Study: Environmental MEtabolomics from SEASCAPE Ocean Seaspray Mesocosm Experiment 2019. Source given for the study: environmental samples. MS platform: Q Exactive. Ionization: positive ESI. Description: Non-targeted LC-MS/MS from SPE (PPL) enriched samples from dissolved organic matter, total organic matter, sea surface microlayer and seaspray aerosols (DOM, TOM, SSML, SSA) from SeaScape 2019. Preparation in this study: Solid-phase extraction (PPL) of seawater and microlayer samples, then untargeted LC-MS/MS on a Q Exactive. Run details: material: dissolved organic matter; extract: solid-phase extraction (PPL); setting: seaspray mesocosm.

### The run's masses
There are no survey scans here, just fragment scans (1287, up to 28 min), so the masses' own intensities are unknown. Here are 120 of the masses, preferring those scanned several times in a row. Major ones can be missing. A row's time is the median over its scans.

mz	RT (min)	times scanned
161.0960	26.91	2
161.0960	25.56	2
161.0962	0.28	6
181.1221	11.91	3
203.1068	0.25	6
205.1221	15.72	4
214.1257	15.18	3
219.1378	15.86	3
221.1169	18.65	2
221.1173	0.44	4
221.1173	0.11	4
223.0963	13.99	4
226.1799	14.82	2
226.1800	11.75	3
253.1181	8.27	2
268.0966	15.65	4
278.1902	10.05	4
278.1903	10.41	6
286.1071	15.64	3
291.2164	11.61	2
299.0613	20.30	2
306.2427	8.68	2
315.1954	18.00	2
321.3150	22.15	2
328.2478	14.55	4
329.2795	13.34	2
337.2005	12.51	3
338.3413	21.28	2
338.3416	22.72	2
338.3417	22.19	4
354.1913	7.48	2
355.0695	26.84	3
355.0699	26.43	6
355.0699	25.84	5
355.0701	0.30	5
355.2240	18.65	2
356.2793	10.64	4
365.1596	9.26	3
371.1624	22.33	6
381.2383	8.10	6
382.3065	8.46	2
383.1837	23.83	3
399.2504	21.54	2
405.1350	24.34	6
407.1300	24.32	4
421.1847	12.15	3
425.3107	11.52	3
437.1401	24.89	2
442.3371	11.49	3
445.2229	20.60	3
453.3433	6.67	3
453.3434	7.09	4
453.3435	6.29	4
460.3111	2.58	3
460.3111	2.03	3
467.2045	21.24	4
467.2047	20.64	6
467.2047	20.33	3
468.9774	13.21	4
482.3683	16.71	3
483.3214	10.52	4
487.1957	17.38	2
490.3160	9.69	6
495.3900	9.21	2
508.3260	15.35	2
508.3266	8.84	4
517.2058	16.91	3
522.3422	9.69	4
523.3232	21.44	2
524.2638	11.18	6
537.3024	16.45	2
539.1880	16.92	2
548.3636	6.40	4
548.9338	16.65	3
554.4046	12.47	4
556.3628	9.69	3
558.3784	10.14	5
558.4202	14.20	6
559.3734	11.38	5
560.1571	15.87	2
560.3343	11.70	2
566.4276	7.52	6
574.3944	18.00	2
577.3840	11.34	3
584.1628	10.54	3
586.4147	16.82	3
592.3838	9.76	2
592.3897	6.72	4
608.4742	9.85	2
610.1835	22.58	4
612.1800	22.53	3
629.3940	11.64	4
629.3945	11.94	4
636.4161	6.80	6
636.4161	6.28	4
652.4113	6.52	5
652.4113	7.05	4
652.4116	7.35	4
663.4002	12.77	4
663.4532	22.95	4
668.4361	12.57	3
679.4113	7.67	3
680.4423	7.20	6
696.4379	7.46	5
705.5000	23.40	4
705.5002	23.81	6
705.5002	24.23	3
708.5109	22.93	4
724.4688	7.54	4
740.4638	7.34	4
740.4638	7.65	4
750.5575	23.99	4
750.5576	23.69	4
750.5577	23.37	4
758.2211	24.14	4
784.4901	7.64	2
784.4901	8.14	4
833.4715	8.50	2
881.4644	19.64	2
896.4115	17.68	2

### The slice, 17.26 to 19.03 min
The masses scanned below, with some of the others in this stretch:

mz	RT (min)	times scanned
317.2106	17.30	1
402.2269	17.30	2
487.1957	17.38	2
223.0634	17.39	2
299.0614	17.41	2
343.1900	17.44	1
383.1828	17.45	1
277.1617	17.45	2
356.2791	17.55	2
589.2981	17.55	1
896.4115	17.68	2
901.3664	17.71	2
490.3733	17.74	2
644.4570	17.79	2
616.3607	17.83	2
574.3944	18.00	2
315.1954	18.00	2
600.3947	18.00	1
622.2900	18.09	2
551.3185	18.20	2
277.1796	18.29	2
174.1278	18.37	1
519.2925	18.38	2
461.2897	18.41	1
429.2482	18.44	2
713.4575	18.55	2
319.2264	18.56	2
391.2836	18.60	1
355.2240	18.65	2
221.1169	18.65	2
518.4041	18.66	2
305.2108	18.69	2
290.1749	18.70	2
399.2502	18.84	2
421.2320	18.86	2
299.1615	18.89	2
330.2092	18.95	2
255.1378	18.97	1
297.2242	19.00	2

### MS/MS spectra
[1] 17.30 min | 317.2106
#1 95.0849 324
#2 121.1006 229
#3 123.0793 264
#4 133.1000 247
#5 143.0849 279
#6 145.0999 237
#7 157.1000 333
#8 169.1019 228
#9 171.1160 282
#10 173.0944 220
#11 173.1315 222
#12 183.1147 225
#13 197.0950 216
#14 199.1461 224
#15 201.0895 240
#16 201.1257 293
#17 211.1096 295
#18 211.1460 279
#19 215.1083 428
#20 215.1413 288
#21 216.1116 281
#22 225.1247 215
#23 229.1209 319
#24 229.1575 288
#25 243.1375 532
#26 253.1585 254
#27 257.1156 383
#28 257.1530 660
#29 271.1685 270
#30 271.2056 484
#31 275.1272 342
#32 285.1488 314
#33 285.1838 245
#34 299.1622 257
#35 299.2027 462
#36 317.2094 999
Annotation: Likely formula C20H28O3 ([M+H]+, ion C20H29O3+). (p = 0.76).
Annotated peaks: 95.0849 = C7H11+; 121.1006 = C9H13+; 123.0793 = C8H11O+; 133.1000 = C10H13+; 143.0849 = C11H11+; 145.0999 = C11H13+; 157.1000 = C12H13+; 171.1160 = C13H15+; 173.1315 = C13H17+; 229.1575 = C16H21O+ (C4H8O2 lost); 243.1375 = C16H19O2+ (C4H10O lost); 253.1585 = C18H21O+; 257.1530 = C17H21O2+ (C3H8O lost); 271.1685 = C18H23O2+ (C2H6O lost); 271.2056 = C19H27O+ (CH2O2 lost); 285.1838 = C19H25O2+ (CH4O lost); 317.2094 = C20H29O3+ (precursor)

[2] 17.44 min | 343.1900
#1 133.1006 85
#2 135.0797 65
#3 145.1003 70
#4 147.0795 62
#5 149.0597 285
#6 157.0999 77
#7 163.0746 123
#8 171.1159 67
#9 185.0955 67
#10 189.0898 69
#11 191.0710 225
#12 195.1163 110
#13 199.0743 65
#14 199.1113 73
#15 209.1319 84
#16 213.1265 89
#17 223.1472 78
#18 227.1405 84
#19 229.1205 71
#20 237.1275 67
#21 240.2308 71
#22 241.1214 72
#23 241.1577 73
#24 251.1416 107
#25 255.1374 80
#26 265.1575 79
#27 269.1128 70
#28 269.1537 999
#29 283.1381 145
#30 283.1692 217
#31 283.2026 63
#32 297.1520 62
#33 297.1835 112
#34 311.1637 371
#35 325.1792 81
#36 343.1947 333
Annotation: Composition C21H27O4+; not identified further. (p = 0.99).
Annotated peaks: 133.1006 = C10H13+; 135.0797 = C9H11O+; 145.1003 = C11H13+; 147.0795 = C10H11O+; 149.0597 = C9H9O2+; 163.0746 = C10H11O2+; 171.1159 = C13H15+; 185.0955 = C13H13O+; 189.0898 = C12H13O2+; 195.1163 = C15H15+; 199.0743 = C13H11O2+; 199.1113 = C14H15O+; 209.1319 = C16H17+; 213.1265 = C15H17O+; 223.1472 = C17H19+; 237.1275 = C17H17O+; 241.1214 = C16H17O2+; 241.1577 = C17H21O+; 251.1416 = C18H19O+ (C3H8O3 lost); 255.1374 = C17H19O2+ (C4H8O2 lost); 265.1575 = C19H21O+ (C2H6O3 lost); 269.1537 = C18H21O2+ (C3H6O2 lost); 283.1692 = C19H23O2+ (C2H4O2 lost); 297.1835 = C20H25O2+ (CH2O2 lost); 311.1637 = C20H23O3+ (CH4O lost); 325.1792 = C21H25O3+ (H2O lost)

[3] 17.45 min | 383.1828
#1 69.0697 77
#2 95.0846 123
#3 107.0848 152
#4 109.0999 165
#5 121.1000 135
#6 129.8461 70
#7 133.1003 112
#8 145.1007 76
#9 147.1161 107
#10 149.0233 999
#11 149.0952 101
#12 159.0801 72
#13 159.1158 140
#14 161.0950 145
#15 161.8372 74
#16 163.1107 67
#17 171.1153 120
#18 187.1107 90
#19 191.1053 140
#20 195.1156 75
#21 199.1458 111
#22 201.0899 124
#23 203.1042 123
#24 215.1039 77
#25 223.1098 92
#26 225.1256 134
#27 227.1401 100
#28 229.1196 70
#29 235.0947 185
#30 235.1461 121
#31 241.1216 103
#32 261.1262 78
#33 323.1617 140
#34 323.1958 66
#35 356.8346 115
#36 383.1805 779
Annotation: Tentative composition C21H28NaO5+. (p = 0.90).
Annotated peaks: 69.0697 = C5H9+; 95.0846 = C7H11+; 107.0848 = C8H11+; 121.1000 = C9H13+; 133.1003 = C10H13+; 145.1007 = C11H13+; 147.1161 = C11H15+; 149.0233 = C8H5O3+; 149.0952 = C10H13O+; 159.0801 = C11H11O+; 159.1158 = C12H15+; 161.0950 = C11H13O+; 163.1107 = C11H15O+; 187.1107 = C13H15O+; 195.1156 = C15H15+; 201.0899 = C13H13O2+; 203.1042 = C11H16NaO2+; 215.1039 = C12H16NaO2+; 223.1098 = C14H16NaO+; 227.1401 = C14H20NaO+; 229.1196 = C13H18NaO2+; 241.1216 = C16H17O2+; 261.1262 = C19H17O+; 323.1617 = C19H24NaO3+ (C2H4O2 lost); 383.1805 = C21H28NaO5+ (precursor)

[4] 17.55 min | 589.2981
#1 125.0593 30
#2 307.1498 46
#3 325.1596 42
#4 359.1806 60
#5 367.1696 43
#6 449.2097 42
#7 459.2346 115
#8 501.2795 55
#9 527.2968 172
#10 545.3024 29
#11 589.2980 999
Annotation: Likely formula C30H46O10 ([M+Na]+, ion C30H46NaO10+). (p = 0.97).
Annotated peaks: 125.0593 = C7H9O2+; 459.2346 = C24H36NaO7+; 527.2968 = C29H44NaO7+ (CH2O3 lost); 589.2980 = C30H46NaO10+ (precursor)

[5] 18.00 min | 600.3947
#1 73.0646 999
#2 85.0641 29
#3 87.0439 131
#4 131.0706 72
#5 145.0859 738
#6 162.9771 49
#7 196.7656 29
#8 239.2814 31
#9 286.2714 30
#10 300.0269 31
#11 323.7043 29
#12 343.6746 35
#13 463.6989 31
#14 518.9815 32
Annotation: Likely formula C28H54O12 ([M+NH4]+, ion C28H58NO12+). (p = 0.94).
Annotated peaks: 73.0646 = C4H9O+; 87.0439 = C4H7O2+; 131.0706 = C6H11O3+; 145.0859 = C7H13O3+

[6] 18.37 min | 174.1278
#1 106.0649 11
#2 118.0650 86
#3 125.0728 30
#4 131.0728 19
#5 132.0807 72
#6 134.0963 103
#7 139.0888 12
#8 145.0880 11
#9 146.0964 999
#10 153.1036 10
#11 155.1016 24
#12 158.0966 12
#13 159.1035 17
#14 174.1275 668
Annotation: Composition C12H16N+; not identified further. (p = 1.00).
Annotated peaks: 118.0650 = C8H8N+ (C4H8 lost); 132.0807 = C9H10N+ (C3H6 lost); 134.0963 = C9H12N+ (C3H4 lost); 146.0964 = C10H12N+ (C2H4 lost); 174.1275 = C12H16N+ (precursor)

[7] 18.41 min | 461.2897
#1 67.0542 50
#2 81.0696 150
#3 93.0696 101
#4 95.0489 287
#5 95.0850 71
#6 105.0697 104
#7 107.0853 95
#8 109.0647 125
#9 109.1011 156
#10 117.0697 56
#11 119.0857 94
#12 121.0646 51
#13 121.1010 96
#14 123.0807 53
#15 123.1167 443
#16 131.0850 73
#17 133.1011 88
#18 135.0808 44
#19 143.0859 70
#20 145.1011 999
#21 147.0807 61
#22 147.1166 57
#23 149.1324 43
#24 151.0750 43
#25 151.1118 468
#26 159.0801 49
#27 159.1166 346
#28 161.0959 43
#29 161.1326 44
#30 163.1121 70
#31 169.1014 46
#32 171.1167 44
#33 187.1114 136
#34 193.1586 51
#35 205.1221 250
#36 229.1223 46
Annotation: Composition C27H41O6+; not identified further. (p = 0.98).
Annotated peaks: 67.0542 = C5H7+; 81.0696 = C6H9+; 93.0696 = C7H9+; 95.0489 = C6H7O+; 95.0850 = C7H11+; 105.0697 = C8H9+; 107.0853 = C8H11+; 109.0647 = C7H9O+; 109.1011 = C8H13+; 117.0697 = C9H9+; 119.0857 = C9H11+; 121.0646 = C8H9O+; 121.1010 = C9H13+; 123.0807 = C8H11O+; 123.1167 = C9H15+; 131.0850 = C10H11+; 133.1011 = C10H13+; 135.0808 = C9H11O+; 143.0859 = C11H11+; 145.1011 = C11H13+; 147.0807 = C10H11O+; 147.1166 = C11H15+; 149.1324 = C11H17+; 151.0750 = C9H11O2+; 151.1118 = C10H15O+; 159.0801 = C11H11O+; 159.1166 = C12H15+; 161.0959 = C11H13O+; 161.1326 = C12H17+; 163.1121 = C11H15O+; 169.1014 = C13H13+; 171.1167 = C13H15+; 187.1114 = C13H15O+; 193.1586 = C13H21O+; 205.1221 = C13H17O2+; 229.1223 = C15H17O2+

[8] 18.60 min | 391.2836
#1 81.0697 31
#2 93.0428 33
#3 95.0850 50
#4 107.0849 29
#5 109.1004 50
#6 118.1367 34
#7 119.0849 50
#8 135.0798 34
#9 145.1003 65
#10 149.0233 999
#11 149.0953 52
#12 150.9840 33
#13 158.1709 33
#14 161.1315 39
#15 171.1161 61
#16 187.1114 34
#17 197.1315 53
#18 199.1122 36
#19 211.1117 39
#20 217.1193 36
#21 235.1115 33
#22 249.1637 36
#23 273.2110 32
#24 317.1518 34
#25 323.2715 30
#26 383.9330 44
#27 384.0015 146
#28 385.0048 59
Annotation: Composition C24H39O4+; not identified further. (p = 0.97). Likely class: Benzene and substituted derivatives.
Annotated peaks: 95.0850 = C7H11+; 109.1004 = C8H13+; 119.0849 = C9H11+; 145.1003 = C11H13+; 149.0233 = C8H5O3+; 149.0953 = C10H13O+; 171.1161 = C13H15+; 197.1315 = C15H17+
Candidates for C24H40O5 [M+H-H2O]+, with the chance of each: Butaprost, CCCC1(C(O)CC=CC2C(O)CC(=O)C2CCCCCCC(=O)OC)CCC1 (0.10); not listed (0.90)

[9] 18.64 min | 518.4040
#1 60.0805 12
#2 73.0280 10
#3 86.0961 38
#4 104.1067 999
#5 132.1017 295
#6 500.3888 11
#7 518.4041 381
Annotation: [M+H]+ of C28H55NO7; a weak lead is LDGCC 18:0, CCCCCCCCCCCCCCCCCC(=O)OCC(O)COC(OCC[N+](C)(C)C)C(=O)[O-] or something close to it. (p = 0.61).
Annotated peaks: 104.1067 = C5H14NO+; 132.1017 = C6H14NO2+; 518.4041 = C28H56NO7+ (precursor)

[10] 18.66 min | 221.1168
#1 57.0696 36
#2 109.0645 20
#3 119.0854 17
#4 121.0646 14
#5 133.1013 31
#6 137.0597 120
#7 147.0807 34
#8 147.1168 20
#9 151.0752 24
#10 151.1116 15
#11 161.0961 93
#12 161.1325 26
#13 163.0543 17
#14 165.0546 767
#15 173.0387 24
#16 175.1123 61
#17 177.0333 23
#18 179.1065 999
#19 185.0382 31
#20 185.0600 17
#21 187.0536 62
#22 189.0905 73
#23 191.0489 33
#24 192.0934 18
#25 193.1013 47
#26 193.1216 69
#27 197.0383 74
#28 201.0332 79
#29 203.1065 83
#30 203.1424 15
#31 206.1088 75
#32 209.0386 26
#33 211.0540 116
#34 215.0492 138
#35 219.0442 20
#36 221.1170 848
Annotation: Likely formula C13H16O3 ([M+H]+, ion C13H17O3+). (p = 0.77).
Annotated peaks: 137.0597 = C8H9O2+ (C5H8O lost); 161.0961 = C11H13O+ (C2H4O2 lost); 165.0546 = C9H9O3+ (C4H8 lost); 175.1123 = C12H15O+ (CH2O2 lost); 179.1065 = C11H15O2+ (C2H2O lost); 189.0905 = C12H13O2+ (CH4O lost); 193.1216 = C12H17O2+ (CO lost); 203.1065 = C13H15O2+ (H2O lost); 221.1170 = C13H17O3+ (precursor)

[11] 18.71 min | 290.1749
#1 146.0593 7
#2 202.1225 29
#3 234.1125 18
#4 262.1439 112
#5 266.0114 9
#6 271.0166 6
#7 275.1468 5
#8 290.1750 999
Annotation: Composition C17H24NO3+; not identified further. (p = 0.99).
Annotated peaks: 146.0593 = C9H8NO+; 202.1225 = C13H16NO+ (C4H8O2 lost); 234.1125 = C13H16NO3+ (C4H8 lost); 262.1439 = C15H20NO3+ (C2H4 lost); 290.1750 = C17H24NO3+ (precursor)

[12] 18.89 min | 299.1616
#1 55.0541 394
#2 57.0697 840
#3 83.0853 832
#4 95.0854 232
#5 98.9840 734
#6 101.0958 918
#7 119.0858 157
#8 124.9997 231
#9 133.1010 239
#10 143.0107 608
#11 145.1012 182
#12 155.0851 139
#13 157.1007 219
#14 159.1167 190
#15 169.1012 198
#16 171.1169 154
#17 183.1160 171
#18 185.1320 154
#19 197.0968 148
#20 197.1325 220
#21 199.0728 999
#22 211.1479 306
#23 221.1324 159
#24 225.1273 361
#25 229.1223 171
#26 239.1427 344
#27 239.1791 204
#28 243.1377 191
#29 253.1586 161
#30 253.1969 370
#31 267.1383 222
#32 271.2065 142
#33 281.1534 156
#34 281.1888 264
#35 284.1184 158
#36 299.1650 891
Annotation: [M+H]+ of C12H27O6P; best candidate, uncertain: Bis(2-butoxyethyl) hydrogen phosphate, CCCCOCCOP(=O)(O)OCCOCCCC. (p = 0.68). Likely class: Organic phosphoric acids and derivatives.
Annotated peaks: 55.0541 = C4H7+; 57.0697 = C4H9+; 83.0853 = C6H11+; 95.0854 = C7H11+; 98.9840 = H4O4P+; 101.0958 = C6H13O+; 119.0858 = C9H11+; 124.9997 = C2H6O4P+; 133.1010 = C10H13+; 143.0107 = C2H8O5P+; 145.1012 = C11H13+; 155.0851 = C12H11+; 157.1007 = C12H13+; 159.1167 = C12H15+; 199.0728 = C6H16O5P+
Candidates for C12H27O6P [M+H]+, with the chance of each: Bis(2-butoxyethyl) hydrogen phosphate, CCCCOCCOP(=O)(O)OCCOCCCC (0.68); not listed (0.32)

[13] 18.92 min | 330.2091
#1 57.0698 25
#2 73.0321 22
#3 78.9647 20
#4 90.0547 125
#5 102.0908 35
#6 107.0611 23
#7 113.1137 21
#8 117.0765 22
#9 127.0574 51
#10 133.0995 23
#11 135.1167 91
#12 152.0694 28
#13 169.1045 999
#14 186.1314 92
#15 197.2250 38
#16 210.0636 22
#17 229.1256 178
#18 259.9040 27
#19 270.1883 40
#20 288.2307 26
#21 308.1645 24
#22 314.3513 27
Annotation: Likely formula C17H31NO3S ([M+H]+, ion C17H32NO3S+). (p = 0.87). Likely class: Carboxylic acids and derivatives.
Annotated peaks: 90.0547 = C3H8NO2+; 127.0574 = C7H11S+; 135.1167 = C10H15+; 169.1045 = C10H17S+; 186.1314 = C10H20NS+; 229.1256 = C12H21O2S+; 270.1883 = C15H28NOS+ (C2H4O2 lost)

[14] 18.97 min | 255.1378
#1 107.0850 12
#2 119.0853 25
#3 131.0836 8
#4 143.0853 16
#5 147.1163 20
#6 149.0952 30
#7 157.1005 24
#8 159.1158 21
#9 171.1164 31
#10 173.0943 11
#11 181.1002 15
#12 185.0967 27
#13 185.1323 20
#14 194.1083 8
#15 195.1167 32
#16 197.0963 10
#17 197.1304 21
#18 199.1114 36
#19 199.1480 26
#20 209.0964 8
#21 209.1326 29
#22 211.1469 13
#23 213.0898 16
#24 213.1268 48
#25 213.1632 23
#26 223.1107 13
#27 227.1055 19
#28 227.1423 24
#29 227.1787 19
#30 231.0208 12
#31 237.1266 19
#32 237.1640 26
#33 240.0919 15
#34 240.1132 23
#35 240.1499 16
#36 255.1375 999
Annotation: Composition C17H19O2+; not identified further. (p = 0.99).
Annotated peaks: 107.0850 = C8H11+; 119.0853 = C9H11+; 143.0853 = C11H11+; 147.1163 = C11H15+; 149.0952 = C10H13O+; 157.1005 = C12H13+ (C5H6O2 lost); 159.1158 = C12H15+ (C5H4O2 lost); 171.1164 = C13H15+ (C4H4O2 lost); 181.1002 = C14H13+ (C3H6O2 lost); 185.0967 = C13H13O+ (C4H6O lost); 185.1323 = C14H17+ (C3H2O2 lost); 194.1083 = C15H14+•; 195.1167 = C15H15+ (C2H4O2 lost); 197.0963 = C14H13O+ (C3H6O lost); 199.1114 = C14H15O+ (C3H4O lost); 199.1480 = C15H19+ (C2O2 lost); 209.0964 = C15H13O+ (C2H6O lost); 209.1326 = C16H17+ (CH2O2 lost); 211.1469 = C16H19+ (CO2 lost); 213.0898 = C14H13O2+ (C3H6 lost); 213.1268 = C15H17O+ (C2H2O lost); 223.1107 = C16H15O+ (CH4O lost); 227.1055 = C15H15O2+ (C2H4 lost); 227.1423 = C16H19O+ (CO lost); 237.1266 = C17H17O+ (H2O lost); 240.1132 = C16H16O2+•; 255.1375 = C17H19O2+ (precursor)

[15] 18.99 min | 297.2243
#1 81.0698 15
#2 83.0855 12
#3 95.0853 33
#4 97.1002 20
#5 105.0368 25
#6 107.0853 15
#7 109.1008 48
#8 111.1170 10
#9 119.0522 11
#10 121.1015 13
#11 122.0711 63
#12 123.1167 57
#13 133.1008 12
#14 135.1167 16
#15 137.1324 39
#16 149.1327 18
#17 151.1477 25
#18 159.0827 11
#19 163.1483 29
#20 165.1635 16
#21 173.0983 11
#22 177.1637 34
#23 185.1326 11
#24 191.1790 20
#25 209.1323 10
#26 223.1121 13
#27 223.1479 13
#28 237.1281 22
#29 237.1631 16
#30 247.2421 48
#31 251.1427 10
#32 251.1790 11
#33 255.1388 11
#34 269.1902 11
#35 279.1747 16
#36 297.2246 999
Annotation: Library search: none. No formula scored well. Fragments with one fitting formula: 165.1635 C12H21+, 163.1483 C12H19+, 151.1477 C11H19+, 149.1327 C11H17+, 137.1324 C10H17+, 135.1167 C10H15+, 123.1167 C9H15+, 121.1015 C9H13+, 111.1170 C8H15+, 109.1008 C8H13+, 107.0853 C8H11+, 95.0853 C7H11+, 83.0855 C6H11+, 81.0698 C6H9+.

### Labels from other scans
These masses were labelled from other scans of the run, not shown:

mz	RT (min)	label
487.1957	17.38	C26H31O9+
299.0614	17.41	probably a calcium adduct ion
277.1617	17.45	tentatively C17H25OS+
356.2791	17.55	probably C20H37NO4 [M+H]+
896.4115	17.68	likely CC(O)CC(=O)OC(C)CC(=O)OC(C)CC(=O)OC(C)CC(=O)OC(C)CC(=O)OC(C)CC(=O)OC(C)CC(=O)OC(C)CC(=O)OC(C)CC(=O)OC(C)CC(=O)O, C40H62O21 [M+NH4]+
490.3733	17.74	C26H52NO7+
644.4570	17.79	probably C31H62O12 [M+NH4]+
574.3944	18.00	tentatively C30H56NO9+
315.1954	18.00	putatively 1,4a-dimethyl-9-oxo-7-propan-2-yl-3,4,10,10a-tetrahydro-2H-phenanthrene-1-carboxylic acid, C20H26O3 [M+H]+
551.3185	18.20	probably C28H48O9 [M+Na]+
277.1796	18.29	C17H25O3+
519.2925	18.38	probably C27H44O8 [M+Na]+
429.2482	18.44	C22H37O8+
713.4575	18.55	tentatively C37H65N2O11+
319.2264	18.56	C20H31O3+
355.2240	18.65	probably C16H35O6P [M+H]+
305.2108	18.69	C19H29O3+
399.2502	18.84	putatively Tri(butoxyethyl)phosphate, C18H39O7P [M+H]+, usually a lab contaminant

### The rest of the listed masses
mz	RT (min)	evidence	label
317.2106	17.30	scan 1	probably C20H28O3 [M+H]+
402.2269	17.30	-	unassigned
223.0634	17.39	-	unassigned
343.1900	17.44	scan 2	C21H27O4+
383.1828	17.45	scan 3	tentatively C21H28NaO5+
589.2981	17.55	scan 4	probably C30H46O10 [M+Na]+
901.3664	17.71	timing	probably [M+Na]+ of the molecule that gives 896.4115 (C40H62O21)
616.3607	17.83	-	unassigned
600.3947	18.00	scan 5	probably C28H54O12 [M+NH4]+
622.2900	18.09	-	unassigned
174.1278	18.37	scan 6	C12H16N+
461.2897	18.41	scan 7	C27H41O6+
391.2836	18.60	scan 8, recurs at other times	C24H39O4+ (perhaps background, or a peak's tail)
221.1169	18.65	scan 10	probably C13H16O3 [M+H]+
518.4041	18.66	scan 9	tentatively LDGCC 18:0 or an isomer, C28H55NO7 [M+H]+
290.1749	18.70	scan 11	C17H24NO3+
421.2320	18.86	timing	probably [M+Na]+ of the molecule that gives 399.2502 (putatively Tri(butoxyethyl)phosphate), usually a lab contaminant
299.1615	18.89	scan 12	tentatively Bis(2-butoxyethyl) hydrogen phosphate, C12H27O6P [M+H]+, usually a lab contaminant
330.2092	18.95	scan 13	probably C17H31NO3S [M+H]+
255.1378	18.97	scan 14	C17H19O2+
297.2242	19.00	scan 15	unassigned

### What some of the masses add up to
- At 17.68 min, 2 masses probably come from one molecule, likely CC(O)CC(=O)OC(C)CC(=O)OC(C)CC(=O)OC(C)CC(=O)OC(C)CC(=O)OC(C)CC(=O)OC(C)CC(=O)OC(C)CC(=O)OC(C)CC(=O)OC(C)CC(=O)O (C40H62O21): 896.4115 [M+NH4]+ and 901.3664 [M+Na]+.
- At 18.84 min, 2 masses probably come from one molecule, putatively Tri(butoxyethyl)phosphate (C18H39O7P), usually a lab contaminant: 399.2502 [M+H]+ and 421.2320 [M+Na]+.